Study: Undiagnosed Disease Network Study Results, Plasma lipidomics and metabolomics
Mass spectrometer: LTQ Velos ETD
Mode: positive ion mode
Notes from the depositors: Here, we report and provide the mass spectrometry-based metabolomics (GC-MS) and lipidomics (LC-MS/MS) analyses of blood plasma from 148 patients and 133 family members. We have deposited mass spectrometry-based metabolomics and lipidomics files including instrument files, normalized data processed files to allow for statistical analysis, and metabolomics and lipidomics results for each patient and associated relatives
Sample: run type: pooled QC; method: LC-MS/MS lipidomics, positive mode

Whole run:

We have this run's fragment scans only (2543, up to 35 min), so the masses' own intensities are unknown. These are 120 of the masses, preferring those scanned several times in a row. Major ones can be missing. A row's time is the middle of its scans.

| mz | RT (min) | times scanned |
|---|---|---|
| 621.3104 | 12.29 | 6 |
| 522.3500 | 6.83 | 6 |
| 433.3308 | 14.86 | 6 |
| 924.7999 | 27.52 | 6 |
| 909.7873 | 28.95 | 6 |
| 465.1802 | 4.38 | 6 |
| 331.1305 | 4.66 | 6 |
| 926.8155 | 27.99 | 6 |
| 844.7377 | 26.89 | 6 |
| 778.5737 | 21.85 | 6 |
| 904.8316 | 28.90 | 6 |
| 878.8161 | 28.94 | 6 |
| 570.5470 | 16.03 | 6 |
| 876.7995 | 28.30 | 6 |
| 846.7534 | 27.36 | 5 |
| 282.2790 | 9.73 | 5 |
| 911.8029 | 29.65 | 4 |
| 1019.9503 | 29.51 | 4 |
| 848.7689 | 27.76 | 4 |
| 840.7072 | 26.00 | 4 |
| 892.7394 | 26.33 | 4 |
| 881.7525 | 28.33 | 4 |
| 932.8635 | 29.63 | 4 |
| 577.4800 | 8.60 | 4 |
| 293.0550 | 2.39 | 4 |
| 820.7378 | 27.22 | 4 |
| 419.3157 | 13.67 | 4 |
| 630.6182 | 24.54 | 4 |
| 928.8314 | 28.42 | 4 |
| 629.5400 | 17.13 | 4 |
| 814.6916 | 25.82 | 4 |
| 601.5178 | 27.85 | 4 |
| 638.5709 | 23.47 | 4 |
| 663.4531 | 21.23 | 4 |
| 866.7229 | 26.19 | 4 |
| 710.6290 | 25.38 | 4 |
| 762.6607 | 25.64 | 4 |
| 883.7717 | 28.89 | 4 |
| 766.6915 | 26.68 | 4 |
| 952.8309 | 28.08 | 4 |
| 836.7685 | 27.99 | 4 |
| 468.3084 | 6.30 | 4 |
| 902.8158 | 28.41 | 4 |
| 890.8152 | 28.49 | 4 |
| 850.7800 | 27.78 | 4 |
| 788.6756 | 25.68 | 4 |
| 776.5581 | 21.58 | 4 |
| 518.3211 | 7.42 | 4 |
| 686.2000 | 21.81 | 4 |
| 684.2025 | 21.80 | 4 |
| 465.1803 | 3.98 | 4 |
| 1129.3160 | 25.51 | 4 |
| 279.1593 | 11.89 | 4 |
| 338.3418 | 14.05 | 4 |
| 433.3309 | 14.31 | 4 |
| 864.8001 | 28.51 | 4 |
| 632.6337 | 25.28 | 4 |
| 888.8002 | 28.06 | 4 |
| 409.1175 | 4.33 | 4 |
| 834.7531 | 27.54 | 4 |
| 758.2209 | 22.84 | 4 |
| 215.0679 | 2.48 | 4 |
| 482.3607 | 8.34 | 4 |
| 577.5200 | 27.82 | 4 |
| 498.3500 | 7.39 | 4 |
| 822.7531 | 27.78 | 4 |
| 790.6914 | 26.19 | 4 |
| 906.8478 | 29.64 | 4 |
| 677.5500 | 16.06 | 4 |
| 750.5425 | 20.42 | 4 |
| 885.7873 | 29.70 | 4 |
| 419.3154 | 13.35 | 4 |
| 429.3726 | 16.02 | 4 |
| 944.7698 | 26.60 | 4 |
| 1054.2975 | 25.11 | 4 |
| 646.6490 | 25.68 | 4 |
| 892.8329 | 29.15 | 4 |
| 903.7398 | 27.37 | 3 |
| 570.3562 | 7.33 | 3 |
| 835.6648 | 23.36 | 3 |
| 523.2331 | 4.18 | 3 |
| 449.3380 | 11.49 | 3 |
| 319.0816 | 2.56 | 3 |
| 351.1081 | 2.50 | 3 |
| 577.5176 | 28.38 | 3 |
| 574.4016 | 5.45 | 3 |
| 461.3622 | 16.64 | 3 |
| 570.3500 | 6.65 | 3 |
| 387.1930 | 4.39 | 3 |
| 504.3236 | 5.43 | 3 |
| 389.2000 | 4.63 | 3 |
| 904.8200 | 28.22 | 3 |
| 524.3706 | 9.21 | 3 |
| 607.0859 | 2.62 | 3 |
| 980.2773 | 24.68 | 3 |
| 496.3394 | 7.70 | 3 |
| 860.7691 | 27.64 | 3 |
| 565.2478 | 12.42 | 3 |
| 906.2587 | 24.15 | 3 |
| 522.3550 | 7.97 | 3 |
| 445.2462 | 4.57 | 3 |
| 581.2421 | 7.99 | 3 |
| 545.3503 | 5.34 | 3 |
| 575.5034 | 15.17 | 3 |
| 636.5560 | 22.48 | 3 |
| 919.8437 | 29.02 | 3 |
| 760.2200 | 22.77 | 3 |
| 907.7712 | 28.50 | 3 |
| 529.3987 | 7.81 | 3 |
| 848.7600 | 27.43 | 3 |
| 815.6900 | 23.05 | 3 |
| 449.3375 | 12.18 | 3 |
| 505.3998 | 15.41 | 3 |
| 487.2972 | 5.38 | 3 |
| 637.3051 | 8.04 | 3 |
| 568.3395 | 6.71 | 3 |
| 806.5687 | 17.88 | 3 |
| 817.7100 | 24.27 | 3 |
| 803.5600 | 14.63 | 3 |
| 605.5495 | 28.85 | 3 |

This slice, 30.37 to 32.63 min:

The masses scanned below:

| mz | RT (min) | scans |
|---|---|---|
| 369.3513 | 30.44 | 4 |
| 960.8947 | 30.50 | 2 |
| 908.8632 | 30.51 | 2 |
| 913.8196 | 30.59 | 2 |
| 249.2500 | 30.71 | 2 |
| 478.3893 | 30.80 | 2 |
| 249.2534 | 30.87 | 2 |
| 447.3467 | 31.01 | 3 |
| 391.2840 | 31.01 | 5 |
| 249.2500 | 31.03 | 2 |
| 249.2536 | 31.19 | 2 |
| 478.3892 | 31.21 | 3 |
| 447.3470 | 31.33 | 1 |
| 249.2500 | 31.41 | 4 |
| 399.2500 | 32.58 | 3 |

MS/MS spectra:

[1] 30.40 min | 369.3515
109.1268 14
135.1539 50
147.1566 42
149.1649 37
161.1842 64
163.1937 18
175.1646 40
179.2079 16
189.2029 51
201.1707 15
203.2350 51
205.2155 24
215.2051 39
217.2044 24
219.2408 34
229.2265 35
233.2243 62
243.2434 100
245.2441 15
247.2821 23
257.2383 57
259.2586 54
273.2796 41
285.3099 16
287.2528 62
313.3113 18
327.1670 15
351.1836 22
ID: Composition C27H45+; not identified further. This scan alone may not settle the call. Some main peaks are unassigned, so the spectrum may be mixed.

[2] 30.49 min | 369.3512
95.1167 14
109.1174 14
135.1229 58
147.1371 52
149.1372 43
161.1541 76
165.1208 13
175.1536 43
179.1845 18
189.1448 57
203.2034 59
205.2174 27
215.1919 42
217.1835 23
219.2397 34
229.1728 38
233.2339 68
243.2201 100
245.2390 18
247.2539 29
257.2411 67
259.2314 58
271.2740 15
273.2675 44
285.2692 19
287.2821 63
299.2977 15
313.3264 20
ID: Composition C27H45+; not identified further. This scan alone may not settle the call. Some main peaks are unassigned, so the spectrum may be mixed.

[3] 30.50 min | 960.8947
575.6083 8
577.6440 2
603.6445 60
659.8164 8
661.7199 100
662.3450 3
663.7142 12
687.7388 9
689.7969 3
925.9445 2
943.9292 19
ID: Likely formula C61H114O6 ([M+NH4]+, ion C61H118NO6+). Class: Glycerolipids. This scan alone may not settle the call.
Fragment ions: 687.7388 C48H95O+; 661.7199 C46H93O+; 603.6445 C42H83O+

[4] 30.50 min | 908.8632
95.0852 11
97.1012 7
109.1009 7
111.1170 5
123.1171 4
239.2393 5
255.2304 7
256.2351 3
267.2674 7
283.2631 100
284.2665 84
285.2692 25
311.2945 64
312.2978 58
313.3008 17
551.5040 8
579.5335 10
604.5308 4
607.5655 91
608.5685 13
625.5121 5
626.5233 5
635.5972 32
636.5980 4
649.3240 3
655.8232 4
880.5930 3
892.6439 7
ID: [M+NH4]+ of TG 54:0, C57H110O6 (rule-based lipid annotation).
Fragment ions: 635.5972 C41H79O4+; 607.5655 C39H75O4+; 579.5335 C37H71O4+; 551.5040 C35H67O4+; 311.2945 C20H39O2+; 283.2631 C18H35O2+; 267.2674 C18H35O+; 111.1170 C8H15+; 109.1009 C8H13+; 97.1012 C7H13+; 95.0852 C7H11+

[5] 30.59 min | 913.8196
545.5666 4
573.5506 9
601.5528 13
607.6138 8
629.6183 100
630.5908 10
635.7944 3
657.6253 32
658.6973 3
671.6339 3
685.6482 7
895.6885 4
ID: Appears at about the same time as scan 4, and the two masses fit one molecule, C57H110O6, as [M+NH4]+ there and [M+Na]+ here. The ion is then C57H110NaO6+.
Fragment ions: 629.6183 C41H82NaO2+; 601.5528 C38H74NaO3+; 545.5666 C38H73O+

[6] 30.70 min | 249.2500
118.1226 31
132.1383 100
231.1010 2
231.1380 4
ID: No annotation.

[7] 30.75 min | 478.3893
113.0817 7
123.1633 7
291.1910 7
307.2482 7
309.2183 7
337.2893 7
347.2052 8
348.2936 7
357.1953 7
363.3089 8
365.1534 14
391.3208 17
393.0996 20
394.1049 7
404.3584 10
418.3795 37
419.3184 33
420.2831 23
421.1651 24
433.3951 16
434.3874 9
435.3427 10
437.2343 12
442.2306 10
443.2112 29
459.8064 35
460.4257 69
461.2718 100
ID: Tentative composition C29H52NO4+. This scan alone may not settle the call.

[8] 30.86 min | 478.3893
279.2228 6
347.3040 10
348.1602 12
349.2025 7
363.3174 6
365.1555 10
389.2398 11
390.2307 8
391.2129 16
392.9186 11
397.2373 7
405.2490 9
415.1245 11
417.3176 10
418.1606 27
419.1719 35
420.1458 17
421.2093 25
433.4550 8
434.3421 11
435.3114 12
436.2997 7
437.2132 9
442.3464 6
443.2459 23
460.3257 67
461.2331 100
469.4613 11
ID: Tentative composition C29H52NO4+. This scan alone may not settle the call.

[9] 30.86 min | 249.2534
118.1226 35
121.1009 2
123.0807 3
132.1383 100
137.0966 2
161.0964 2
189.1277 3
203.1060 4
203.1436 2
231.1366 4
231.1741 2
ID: Small ions: 132.1383 C7H18NO+, 118.1226 C6H16NO+.

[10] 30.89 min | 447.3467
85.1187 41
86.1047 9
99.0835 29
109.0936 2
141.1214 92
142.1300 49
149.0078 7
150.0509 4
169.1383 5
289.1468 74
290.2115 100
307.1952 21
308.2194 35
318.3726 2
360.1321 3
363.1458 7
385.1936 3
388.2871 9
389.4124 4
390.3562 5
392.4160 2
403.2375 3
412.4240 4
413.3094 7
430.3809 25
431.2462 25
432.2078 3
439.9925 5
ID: Tentative composition C28H47O4+. This scan alone may not settle the call. Some main peaks are unassigned, so the spectrum may be mixed.

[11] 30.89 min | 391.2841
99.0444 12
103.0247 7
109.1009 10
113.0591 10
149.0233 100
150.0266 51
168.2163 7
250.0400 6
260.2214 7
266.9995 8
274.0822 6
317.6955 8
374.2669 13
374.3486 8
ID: Likely formula C24H38O4 ([M+H]+, ion C24H39O4+). Class: Benzene and substituted derivatives.
Ranked candidates for C24H38O4 [M+H]+: Dioctyl Phthalate, CCCCCCCCOC(=O)c1ccccc1C(=O)OCCCCCCCC (6%); Diisooctyl phthalate, CC(C)CCCCCOC(=O)c1ccccc1C(=O)OCCCCCC(C)C (5%); Di-n-2-propylpentylphthalate, CCCC(CCC)COC(=O)c1ccccc1C(=O)OCC(CCC)CCC (3%); something else (86%)
Fragment ions: 149.0233 C8H5O3+; 113.0591 C6H9O2+; 109.1009 C8H13+; 99.0444 C5H7O2+

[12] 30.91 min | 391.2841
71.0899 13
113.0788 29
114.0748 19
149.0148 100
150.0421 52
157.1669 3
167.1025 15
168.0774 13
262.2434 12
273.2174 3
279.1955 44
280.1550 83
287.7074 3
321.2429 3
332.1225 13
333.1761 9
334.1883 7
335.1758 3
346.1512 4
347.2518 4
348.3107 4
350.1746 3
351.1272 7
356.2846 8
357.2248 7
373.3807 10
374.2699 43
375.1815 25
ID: Tentative composition C24H39O4+. Some main peaks are unassigned, so the spectrum may be mixed.

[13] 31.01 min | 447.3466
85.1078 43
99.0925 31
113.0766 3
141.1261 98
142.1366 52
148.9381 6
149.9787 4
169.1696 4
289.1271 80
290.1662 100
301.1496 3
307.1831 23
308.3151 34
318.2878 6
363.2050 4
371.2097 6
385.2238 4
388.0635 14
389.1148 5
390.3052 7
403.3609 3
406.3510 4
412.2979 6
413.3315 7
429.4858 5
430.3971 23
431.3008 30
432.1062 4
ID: Tentative composition C28H47O4+. This scan alone may not settle the call. Some main peaks are unassigned, so the spectrum may be mixed.

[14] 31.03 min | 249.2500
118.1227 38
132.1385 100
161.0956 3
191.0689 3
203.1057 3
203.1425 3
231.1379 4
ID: Unknown.

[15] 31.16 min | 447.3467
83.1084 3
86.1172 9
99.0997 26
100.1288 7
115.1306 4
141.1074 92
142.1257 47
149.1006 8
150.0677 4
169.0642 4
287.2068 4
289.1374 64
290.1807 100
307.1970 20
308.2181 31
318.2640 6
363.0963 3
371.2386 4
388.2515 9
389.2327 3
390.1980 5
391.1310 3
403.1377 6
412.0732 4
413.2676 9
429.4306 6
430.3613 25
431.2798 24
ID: Tentative composition C28H47O4+. This scan alone may not settle the call. Some main peaks are unassigned, so the spectrum may be mixed.

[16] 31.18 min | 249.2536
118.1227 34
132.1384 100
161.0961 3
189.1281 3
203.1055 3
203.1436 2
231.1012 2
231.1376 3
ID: Small ions: 132.1384 C7H18NO+, 118.1227 C6H16NO+.

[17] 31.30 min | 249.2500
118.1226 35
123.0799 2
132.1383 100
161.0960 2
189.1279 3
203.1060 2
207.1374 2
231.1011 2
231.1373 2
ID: No annotation.

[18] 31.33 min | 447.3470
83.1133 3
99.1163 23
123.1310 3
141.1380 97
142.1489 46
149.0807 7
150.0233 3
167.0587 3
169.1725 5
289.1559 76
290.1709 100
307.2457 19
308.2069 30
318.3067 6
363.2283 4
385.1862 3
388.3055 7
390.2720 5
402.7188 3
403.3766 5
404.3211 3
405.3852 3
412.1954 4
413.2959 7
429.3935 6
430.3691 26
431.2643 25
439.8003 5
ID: Tentative composition C28H47O4+. This scan alone may not settle the call. Some main peaks are unassigned, so the spectrum may be mixed.

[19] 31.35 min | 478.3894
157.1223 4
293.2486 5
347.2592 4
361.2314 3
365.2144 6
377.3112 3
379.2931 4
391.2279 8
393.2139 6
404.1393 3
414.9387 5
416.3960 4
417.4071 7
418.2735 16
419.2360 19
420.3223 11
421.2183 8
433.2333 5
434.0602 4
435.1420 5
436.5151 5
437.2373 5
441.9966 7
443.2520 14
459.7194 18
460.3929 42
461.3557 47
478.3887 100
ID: Tentative composition C29H52NO4+. This scan alone may not settle the call.

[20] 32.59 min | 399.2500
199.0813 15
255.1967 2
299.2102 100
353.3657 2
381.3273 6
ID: Composition C18H40O7P+; not identified further. This scan alone may not settle the call. Some main peaks are unassigned, so the spectrum may be mixed.

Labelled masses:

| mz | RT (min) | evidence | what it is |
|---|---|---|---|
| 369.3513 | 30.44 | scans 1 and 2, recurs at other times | probably C27H45+ (the spectrum may be mixed) (perhaps background, or a peak's tail) |
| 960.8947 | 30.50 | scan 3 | probably C61H114O6 [M+NH4]+ |
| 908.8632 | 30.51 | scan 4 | TG 54:0, C57H110O6 [M+NH4]+ |
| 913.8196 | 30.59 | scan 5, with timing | probably [M+Na]+ of the molecule that gives 908.8632 (TG 54:0) |
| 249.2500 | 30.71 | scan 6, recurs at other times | unlabelled (perhaps background, or a peak's tail) |
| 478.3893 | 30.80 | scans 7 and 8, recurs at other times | tentatively C29H52NO4+ (perhaps background, or a peak's tail) |
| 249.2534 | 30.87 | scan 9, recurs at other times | unlabelled (perhaps background, or a peak's tail) |
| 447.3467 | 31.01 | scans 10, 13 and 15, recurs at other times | tentatively C28H47O4+ (the spectrum may be mixed) (perhaps background, or a peak's tail) |
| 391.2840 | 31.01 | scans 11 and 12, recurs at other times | probably C24H38O4 [M+H]+ (perhaps background, or a peak's tail) |
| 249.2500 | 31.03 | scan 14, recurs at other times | unlabelled (perhaps background, or a peak's tail) |
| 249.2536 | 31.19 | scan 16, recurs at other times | unlabelled (perhaps background, or a peak's tail) |
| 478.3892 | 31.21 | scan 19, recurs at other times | tentatively C29H52NO4+ (perhaps background, or a peak's tail) |
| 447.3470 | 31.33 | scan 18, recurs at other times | tentatively C28H47O4+ (the spectrum may be mixed) (perhaps background, or a peak's tail) |
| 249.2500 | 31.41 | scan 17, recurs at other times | unlabelled (perhaps background, or a peak's tail) |
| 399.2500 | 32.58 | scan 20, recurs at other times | probably C18H40O7P+ (the spectrum may be mixed) (perhaps background, or a peak's tail) |

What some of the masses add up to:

- At 30.51 min, 2 masses probably come from one molecule, TG 54:0 (C57H110O6): 908.8632 [M+NH4]+ and 913.8196 [M+Na]+.